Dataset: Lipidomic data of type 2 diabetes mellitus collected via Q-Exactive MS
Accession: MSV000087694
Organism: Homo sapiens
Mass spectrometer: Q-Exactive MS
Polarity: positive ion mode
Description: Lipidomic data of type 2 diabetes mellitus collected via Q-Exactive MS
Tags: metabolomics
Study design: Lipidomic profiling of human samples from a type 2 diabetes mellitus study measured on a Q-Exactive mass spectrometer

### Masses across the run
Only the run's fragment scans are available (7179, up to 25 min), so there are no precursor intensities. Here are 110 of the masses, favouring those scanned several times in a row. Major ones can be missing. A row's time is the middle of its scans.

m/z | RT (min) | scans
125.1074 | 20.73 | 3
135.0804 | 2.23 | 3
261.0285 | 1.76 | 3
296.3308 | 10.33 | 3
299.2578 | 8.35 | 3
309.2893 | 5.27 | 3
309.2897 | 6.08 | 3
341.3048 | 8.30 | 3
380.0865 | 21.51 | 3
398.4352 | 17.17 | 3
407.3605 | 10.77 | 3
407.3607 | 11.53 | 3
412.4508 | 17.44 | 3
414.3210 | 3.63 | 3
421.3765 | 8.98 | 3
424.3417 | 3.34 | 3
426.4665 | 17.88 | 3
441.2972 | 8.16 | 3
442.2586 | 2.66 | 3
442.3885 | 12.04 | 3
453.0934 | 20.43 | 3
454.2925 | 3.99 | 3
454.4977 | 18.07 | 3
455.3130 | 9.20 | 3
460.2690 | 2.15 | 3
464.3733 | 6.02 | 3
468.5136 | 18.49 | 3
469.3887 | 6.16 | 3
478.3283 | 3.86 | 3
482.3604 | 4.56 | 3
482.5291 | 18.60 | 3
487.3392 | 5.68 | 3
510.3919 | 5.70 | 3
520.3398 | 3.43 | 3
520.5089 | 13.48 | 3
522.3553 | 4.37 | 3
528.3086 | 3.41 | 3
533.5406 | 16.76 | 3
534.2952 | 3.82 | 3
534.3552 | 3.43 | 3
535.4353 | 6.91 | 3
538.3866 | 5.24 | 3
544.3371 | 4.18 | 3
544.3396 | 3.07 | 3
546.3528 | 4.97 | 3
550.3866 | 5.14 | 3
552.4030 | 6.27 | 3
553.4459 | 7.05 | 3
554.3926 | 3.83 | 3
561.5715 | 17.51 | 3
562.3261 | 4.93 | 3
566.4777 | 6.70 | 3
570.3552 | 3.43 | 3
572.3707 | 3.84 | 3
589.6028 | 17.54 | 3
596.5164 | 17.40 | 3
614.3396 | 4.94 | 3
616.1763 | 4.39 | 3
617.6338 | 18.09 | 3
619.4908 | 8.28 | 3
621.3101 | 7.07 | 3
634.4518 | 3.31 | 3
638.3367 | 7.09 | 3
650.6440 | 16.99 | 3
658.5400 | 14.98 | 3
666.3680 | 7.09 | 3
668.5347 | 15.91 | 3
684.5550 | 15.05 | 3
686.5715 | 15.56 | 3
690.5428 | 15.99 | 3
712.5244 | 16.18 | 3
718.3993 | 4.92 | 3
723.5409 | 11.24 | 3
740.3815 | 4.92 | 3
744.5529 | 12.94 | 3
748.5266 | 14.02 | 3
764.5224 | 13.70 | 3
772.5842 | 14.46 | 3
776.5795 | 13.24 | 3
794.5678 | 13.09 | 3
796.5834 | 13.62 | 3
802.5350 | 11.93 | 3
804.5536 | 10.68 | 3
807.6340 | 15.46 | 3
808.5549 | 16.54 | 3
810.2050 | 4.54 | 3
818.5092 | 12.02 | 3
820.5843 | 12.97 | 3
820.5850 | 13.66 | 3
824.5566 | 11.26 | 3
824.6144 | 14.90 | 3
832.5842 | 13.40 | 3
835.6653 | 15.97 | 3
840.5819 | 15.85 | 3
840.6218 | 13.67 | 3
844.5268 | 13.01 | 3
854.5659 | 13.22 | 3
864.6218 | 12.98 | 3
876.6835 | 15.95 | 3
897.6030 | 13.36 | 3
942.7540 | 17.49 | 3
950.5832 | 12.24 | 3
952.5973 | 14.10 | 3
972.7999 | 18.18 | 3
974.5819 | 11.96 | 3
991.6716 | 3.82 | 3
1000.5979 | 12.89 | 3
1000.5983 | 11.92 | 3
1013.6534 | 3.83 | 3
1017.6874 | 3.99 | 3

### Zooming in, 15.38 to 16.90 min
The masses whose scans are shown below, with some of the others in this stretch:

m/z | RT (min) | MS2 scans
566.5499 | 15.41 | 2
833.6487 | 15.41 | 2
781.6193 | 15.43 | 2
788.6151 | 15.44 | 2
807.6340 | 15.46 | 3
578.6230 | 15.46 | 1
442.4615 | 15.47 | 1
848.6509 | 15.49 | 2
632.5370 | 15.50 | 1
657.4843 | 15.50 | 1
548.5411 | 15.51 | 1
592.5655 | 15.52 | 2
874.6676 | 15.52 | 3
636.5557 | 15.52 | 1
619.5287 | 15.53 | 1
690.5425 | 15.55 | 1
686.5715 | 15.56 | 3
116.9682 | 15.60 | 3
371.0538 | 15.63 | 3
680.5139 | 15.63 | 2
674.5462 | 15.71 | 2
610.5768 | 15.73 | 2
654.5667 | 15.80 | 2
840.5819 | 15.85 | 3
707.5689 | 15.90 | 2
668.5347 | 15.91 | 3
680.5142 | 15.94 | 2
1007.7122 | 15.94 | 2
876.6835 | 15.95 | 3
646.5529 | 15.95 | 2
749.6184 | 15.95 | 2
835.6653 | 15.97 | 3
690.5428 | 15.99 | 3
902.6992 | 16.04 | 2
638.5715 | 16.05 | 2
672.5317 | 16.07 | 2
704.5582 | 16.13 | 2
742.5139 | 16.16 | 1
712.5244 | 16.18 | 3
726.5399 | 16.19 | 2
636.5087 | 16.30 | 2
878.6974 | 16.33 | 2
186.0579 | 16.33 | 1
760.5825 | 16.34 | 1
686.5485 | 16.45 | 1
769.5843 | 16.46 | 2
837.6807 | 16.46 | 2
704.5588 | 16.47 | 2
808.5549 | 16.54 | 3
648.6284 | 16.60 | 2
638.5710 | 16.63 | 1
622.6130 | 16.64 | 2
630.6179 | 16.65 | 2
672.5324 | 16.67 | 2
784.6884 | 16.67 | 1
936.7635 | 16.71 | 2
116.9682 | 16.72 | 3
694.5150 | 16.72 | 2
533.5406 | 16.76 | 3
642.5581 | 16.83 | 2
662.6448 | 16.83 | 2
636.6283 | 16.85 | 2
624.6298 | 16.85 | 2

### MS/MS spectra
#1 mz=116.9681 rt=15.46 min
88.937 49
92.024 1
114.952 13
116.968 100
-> Likely inorganic or metal-containing ion. Estimated probability 0.80.

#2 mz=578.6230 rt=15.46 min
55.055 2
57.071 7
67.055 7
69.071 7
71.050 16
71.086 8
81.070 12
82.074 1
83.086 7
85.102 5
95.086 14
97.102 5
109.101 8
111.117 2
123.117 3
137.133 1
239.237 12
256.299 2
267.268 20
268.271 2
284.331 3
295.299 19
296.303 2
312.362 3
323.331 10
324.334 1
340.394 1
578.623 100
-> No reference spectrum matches. No confident formula. Small ions: 137.133 C10H17+, 123.117 C9H15+, 111.117 C8H15+, 109.101 C8H13+, 97.102 C7H13+, 95.086 C7H11+, 85.102 C6H13+, 83.086 C6H11+, 81.070 C6H9+, 71.086 C5H11+, 71.050 C4H7O+, 69.071 C5H9+, 67.055 C5H7+.

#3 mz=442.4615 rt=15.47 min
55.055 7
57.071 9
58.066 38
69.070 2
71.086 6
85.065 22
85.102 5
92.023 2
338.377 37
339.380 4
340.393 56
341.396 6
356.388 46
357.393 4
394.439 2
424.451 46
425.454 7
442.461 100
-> The ion is C28H60NO2+.

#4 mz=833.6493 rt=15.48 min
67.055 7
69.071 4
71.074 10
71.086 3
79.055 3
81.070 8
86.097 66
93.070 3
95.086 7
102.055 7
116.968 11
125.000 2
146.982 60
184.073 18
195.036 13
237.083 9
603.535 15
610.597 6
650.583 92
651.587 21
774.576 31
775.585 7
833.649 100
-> The ion is C47H91N2NaO6P+. Estimated probability 0.99. Likely class: Sphingolipids.
Assigned peaks:
- m/z 67.055 C5H7+
- m/z 69.071 C5H9+
- m/z 81.070 C6H9+
- m/z 86.097 C5H12N+
- m/z 95.086 C7H11+
- m/z 102.055 C4H8NO2+
- m/z 146.982 C2H5NaO4P+
- m/z 833.649 precursor

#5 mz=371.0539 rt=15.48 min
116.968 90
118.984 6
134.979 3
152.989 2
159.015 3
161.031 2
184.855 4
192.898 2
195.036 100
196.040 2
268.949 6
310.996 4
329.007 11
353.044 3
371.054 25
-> Likely metal adduct ion. Estimated probability 0.78.

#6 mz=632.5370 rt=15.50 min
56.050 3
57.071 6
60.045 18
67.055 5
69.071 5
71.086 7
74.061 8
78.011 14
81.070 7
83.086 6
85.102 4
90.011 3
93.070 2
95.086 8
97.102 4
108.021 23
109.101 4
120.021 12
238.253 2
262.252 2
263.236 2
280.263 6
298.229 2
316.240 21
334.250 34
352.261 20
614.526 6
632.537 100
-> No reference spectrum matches. Tentative formulas, best first: C36H75NO5P+, score 0.44. Small ions: 109.101 C8H13+, 97.102 C7H13+, 95.086 C7H11+, 93.070 C7H9+, 85.102 C6H13+, 83.086 C6H11+, 81.070 C6H9+, 74.061 C3H8NO+, 71.086 C5H11+, 69.071 C5H9+, 67.055 C5H7+.

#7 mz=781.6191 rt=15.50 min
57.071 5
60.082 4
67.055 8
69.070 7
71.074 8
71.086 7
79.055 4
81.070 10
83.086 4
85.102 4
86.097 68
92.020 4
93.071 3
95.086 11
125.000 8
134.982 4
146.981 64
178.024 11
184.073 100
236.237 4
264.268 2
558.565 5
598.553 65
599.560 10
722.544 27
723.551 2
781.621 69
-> Tentative composition C43H87N2NaO6P+. Estimated probability 0.75.
Assigned peaks:
- m/z 57.071 C4H9+
- m/z 60.082 C3H10N+
- m/z 67.055 C5H7+
- m/z 69.070 C5H9+
- m/z 71.086 C5H11+
- m/z 81.070 C6H9+
- m/z 83.086 C6H11+
- m/z 85.102 C6H13+
- m/z 86.097 C5H12N+
- m/z 95.086 C7H11+
- m/z 134.982 CH5NaO4P+
- m/z 178.024 C3H10NNaO4P+
- m/z 781.621 precursor

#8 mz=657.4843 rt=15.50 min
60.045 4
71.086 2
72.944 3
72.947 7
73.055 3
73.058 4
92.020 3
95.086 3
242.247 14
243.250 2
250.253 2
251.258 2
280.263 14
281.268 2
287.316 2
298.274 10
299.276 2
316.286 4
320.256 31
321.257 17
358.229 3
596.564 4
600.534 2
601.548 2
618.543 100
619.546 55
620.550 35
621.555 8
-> Tentative composition C39H70KO5+. This ion alone may not settle the call.

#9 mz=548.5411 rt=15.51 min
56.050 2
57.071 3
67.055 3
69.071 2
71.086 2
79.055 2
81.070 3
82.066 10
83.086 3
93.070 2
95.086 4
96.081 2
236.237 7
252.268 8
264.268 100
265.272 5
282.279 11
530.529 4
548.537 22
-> The ion is C36H70NO2+.

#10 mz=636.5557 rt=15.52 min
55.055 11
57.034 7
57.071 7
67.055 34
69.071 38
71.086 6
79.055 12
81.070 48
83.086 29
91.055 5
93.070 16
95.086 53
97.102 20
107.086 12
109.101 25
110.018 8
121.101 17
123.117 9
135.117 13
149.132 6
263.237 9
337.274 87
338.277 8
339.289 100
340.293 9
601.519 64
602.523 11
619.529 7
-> The fragments point to diacylglycerol: DG 18:1_18:2, C39H70O5, [M+NH4]+.
Assigned peaks:
- m/z 55.055 C4H7+
- m/z 57.034 C3H5O+
- m/z 57.071 C4H9+
- m/z 67.055 C5H7+
- m/z 69.071 C5H9+
- m/z 71.086 C5H11+
- m/z 79.055 C6H7+
- m/z 81.070 C6H9+
- m/z 83.086 C6H11+
- m/z 91.055 C7H7+
- m/z 93.070 C7H9+
- m/z 95.086 C7H11+
- m/z 97.102 C7H13+
- m/z 107.086 C8H11+
- m/z 109.101 C8H13+
- m/z 121.101 C9H13+
- m/z 123.117 C9H15+
- m/z 135.117 C10H15+
- m/z 149.132 C11H17+
- m/z 263.237 C18H31O+
- m/z 337.274 C21H37O3+
- m/z 601.519 C39H69O4+

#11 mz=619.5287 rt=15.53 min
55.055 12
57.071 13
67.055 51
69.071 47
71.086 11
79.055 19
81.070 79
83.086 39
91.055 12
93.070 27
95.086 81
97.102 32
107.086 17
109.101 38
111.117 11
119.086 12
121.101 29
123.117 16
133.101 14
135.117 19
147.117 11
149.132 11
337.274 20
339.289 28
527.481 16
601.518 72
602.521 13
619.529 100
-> Appears at about the same time as scan 10, and the two masses fit one molecule, C39H70O5, as [M+NH4]+ there and [M+H]+ here. So this ion is probably C39H71O5+.
Assigned peaks:
- m/z 55.055 C4H7+
- m/z 57.071 C4H9+
- m/z 67.055 C5H7+
- m/z 69.071 C5H9+
- m/z 71.086 C5H11+
- m/z 79.055 C6H7+
- m/z 81.070 C6H9+
- m/z 83.086 C6H11+
- m/z 91.055 C7H7+
- m/z 93.070 C7H9+
- m/z 95.086 C7H11+
- m/z 97.102 C7H13+
- m/z 107.086 C8H11+
- m/z 109.101 C8H13+
- m/z 111.117 C8H15+
- m/z 119.086 C9H11+
- m/z 121.101 C9H13+
- m/z 123.117 C9H15+
- m/z 133.101 C10H13+
- m/z 135.117 C10H15+
- m/z 147.117 C11H15+
- m/z 149.132 C11H17+
- m/z 337.274 C21H37O3+
- m/z 619.529 precursor

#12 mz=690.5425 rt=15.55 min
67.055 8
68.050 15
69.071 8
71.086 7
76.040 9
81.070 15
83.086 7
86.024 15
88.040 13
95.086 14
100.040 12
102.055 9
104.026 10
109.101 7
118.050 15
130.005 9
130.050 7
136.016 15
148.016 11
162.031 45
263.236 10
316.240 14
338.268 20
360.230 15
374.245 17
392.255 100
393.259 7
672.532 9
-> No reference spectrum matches. No confident formula. Small ions: 130.050 C5H8NO3+, 118.050 C4H8NO3+, 109.101 C8H13+, 102.055 C4H8NO2+, 100.040 C4H6NO2+, 95.086 C7H11+, 88.040 C3H6NO2+, 86.024 C3H4NO2+, 83.086 C6H11+, 81.070 C6H9+, 76.040 C2H6NO2+, 71.086 C5H11+, 69.071 C5H9+, 68.050 C4H6N+, 67.055 C5H7+.

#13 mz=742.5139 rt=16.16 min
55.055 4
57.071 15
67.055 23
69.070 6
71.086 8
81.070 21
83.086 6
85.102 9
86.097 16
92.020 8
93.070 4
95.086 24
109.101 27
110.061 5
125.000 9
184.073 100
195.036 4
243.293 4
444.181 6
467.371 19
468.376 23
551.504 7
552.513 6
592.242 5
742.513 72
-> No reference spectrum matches. No confident formula. Small ions: 109.101 C8H13+, 95.086 C7H11+, 86.097 C5H12N+, 85.102 C6H13+, 83.086 C6H11+, 81.070 C6H9+, 71.086 C5H11+, 69.070 C5H9+, 67.055 C5H7+.

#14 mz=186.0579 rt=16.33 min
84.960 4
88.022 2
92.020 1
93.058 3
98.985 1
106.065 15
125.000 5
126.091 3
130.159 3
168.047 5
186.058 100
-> Tentative composition C8H12NO2S+. The call may need more than this one scan. Estimated probability 0.78.
Assigned peaks:
- m/z 88.022 C3H6NS+
- m/z 93.058 C6H7N+•
- m/z 106.065 C7H8N+
- m/z 126.091 C7H12NO+
- m/z 186.058 precursor

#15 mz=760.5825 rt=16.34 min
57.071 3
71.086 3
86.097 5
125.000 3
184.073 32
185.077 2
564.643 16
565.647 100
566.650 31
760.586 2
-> The ion is C42H83NO8P+.

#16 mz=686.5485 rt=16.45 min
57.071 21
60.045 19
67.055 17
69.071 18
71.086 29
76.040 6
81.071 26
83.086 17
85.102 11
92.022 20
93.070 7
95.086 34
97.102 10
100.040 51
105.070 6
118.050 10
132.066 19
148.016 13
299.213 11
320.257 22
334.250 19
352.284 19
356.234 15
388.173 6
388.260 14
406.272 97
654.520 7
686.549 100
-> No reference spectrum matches. No confident formula. Small ions: 132.066 C5H10NO3+, 118.050 C4H8NO3+, 105.070 C8H9+, 100.040 C4H6NO2+, 97.102 C7H13+, 95.086 C7H11+, 93.070 C7H9+, 85.102 C6H13+, 83.086 C6H11+, 81.071 C6H9+, 76.040 C2H6NO2+, 71.086 C5H11+, 69.071 C5H9+, 67.055 C5H7+, 60.045 C2H6NO+.

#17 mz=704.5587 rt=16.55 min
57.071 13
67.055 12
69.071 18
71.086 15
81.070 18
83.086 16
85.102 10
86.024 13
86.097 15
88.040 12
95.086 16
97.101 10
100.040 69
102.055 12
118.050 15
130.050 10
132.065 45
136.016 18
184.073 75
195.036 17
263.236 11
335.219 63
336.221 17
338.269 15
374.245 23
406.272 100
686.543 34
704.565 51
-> ether phosphatidylcholine; PC O-31:1; C39H78NO7P; [M+H]+.
Assigned peaks:
- m/z 57.071 C4H9+
- m/z 67.055 C5H7+
- m/z 69.071 C5H9+
- m/z 71.086 C5H11+
- m/z 81.070 C6H9+
- m/z 83.086 C6H11+
- m/z 85.102 C6H13+
- m/z 86.024 C3H4NO2+
- m/z 86.097 C5H12N+
- m/z 88.040 C3H6NO2+
- m/z 95.086 C7H11+
- m/z 97.101 C7H13+
- m/z 100.040 C4H6NO2+
- m/z 102.055 C4H8NO2+
- m/z 118.050 C4H8NO3+
- m/z 130.050 C5H8NO3+
- m/z 132.065 C5H10NO3+
- m/z 136.016 C3H7NO3P+
- m/z 184.073 C5H15NO4P+
- m/z 406.272 C20H41NO5P+
- m/z 704.565 precursor

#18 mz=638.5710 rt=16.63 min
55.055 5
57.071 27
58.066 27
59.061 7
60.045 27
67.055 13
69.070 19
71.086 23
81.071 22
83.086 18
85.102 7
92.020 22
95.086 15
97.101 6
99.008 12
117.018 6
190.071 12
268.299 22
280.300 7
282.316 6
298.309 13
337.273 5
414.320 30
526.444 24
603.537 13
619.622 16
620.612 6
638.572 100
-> Tentative composition C39H76NO5+. This ion alone may not settle the call. Estimated probability 0.79.
Assigned peaks:
- m/z 55.055 C4H7+
- m/z 57.071 C4H9+
- m/z 58.066 C3H8N+
- m/z 60.045 C2H6NO+
- m/z 67.055 C5H7+
- m/z 69.070 C5H9+
- m/z 71.086 C5H11+
- m/z 81.071 C6H9+
- m/z 83.086 C6H11+
- m/z 85.102 C6H13+
- m/z 95.086 C7H11+
- m/z 97.101 C7H13+
- m/z 99.008 C4H3O3+
- m/z 117.018 C4H5O4+
- m/z 190.071 C7H12NO5+
- m/z 282.316 C19H40N+
- m/z 603.537 C39H71O4+
- m/z 638.572 precursor

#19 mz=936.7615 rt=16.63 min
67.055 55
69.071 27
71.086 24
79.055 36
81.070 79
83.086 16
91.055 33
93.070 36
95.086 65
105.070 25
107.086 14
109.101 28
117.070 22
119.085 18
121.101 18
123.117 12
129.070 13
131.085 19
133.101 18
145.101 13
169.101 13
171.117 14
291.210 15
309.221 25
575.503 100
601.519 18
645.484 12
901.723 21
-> Tentative composition C59H102NO7+.
Assigned peaks:
- m/z 67.055 C5H7+
- m/z 69.071 C5H9+
- m/z 71.086 C5H11+
- m/z 79.055 C6H7+
- m/z 81.070 C6H9+
- m/z 83.086 C6H11+
- m/z 91.055 C7H7+
- m/z 93.070 C7H9+
- m/z 95.086 C7H11+
- m/z 105.070 C8H9+
- m/z 107.086 C8H11+
- m/z 109.101 C8H13+
- m/z 117.070 C9H9+
- m/z 119.085 C9H11+
- m/z 121.101 C9H13+
- m/z 123.117 C9H15+
- m/z 129.070 C10H9+
- m/z 131.085 C10H11+
- m/z 133.101 C10H13+
- m/z 145.101 C11H13+
- m/z 169.101 C13H13+
- m/z 171.117 C13H15+
- m/z 575.503 C37H67O4+
- m/z 601.519 C39H69O4+

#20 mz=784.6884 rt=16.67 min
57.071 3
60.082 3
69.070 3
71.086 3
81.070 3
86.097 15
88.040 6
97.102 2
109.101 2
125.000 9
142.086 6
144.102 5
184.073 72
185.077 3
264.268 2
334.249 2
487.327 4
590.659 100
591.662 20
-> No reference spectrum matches. No confident formula. Small ions: 142.086 C7H12NO2+, 88.040 C3H6NO2+, 86.097 C5H12N+.

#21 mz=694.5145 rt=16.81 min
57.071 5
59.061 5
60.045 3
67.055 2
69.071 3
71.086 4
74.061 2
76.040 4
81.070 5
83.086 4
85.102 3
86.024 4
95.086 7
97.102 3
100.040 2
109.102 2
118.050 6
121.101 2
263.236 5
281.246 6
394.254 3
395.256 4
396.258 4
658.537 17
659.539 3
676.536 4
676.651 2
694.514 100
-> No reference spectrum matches. No confident formula. Small ions: 121.101 C9H13+, 118.050 C4H8NO3+, 109.102 C8H13+, 100.040 C4H6NO2+, 97.102 C7H13+, 95.086 C7H11+, 86.024 C3H4NO2+, 85.102 C6H13+, 83.086 C6H11+, 81.070 C6H9+, 76.040 C2H6NO2+, 74.061 C3H8NO+, 71.086 C5H11+, 69.071 C5H9+, 67.055 C5H7+.

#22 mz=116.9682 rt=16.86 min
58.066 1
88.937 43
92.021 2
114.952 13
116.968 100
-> Likely inorganic or metal-containing ion. Estimated probability 0.80.

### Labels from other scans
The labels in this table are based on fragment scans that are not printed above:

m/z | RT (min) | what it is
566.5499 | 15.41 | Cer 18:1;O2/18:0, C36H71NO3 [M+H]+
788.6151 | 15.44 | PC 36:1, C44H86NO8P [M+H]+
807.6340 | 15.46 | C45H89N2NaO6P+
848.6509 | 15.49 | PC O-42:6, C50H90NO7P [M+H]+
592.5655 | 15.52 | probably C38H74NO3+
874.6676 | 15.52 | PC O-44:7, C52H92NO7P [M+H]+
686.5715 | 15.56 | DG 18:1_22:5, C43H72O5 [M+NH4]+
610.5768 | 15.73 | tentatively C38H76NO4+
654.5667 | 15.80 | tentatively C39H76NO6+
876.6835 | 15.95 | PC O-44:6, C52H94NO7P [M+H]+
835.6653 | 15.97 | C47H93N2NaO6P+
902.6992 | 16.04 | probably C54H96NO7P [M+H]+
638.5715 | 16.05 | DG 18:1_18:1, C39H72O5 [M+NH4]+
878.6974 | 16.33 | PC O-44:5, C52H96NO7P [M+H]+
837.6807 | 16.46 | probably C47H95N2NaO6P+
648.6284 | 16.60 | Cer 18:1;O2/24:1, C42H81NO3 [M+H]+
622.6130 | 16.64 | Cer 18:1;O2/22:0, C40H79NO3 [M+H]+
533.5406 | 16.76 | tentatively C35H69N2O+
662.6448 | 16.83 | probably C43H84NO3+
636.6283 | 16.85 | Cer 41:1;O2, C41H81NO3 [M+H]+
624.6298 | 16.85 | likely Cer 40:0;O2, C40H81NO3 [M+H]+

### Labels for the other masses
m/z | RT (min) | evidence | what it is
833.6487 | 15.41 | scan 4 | C47H91N2NaO6P+
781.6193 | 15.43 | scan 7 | tentatively C43H87N2NaO6P+
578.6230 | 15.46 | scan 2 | unknown
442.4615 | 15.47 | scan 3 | probably C28H60NO2+
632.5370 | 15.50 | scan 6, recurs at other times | unknown (perhaps background, or a peak's tail)
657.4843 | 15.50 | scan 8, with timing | probably [M+K]+ of the molecule that gives 636.5557 (DG 18:1_18:2)
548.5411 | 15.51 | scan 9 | probably C36H70NO2+
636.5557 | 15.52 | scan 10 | DG 18:1_18:2, C39H70O5 [M+NH4]+
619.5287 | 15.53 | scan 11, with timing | probably [M+H]+ of the molecule that gives 636.5557 (DG 18:1_18:2)
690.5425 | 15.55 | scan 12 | unknown
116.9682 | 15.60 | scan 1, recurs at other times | probably an inorganic or metal-containing ion (perhaps background, or a peak's tail)
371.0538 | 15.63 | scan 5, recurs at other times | probably a metal adduct ion (perhaps background, or a peak's tail)
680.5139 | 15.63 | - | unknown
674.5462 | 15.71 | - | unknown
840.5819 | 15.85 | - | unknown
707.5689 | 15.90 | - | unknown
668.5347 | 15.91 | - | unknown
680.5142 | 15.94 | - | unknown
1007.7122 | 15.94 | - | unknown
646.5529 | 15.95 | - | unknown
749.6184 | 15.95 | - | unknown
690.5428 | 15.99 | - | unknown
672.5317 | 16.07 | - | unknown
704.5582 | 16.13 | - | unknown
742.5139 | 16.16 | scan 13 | unknown
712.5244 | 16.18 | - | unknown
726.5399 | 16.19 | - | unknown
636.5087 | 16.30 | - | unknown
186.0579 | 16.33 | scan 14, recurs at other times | tentatively C8H12NO2S+ (perhaps background, or a peak's tail)
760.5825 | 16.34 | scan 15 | probably C42H83NO8P+
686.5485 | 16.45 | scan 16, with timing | probably [M+H-H2O]+ of the molecule that gives 704.5588 (PC O-31:1)
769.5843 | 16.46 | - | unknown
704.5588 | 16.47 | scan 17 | PC O-31:1, C39H78NO7P [M+H]+
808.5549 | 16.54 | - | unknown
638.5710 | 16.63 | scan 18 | tentatively C39H76NO5+
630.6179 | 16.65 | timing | probably [M+H-H2O]+ of the molecule that gives 648.6284 (Cer 18:1;O2/24:1)
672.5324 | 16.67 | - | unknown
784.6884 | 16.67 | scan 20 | unknown
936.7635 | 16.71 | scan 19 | tentatively C59H102NO7+
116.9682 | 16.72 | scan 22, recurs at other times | probably an inorganic or metal-containing ion (perhaps background, or a peak's tail)
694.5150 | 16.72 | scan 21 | unknown
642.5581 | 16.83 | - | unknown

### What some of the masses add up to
- At 15.52 min, 3 masses probably come from one molecule, DG 18:1_18:2 (C39H70O5): 636.5557 [M+NH4]+, 619.5287 [M+H]+ and 657.4843 [M+K]+.
- At 16.47 min, 2 masses probably come from one molecule, PC O-31:1 (C39H78NO7P): 704.5588 [M+H]+ and 686.5485 [M+H-H2O]+.
- At 16.60 min, 2 masses probably come from one molecule, Cer 18:1;O2/24:1 (C42H81NO3): 648.6284 [M+H]+ and 630.6179 [M+H-H2O]+.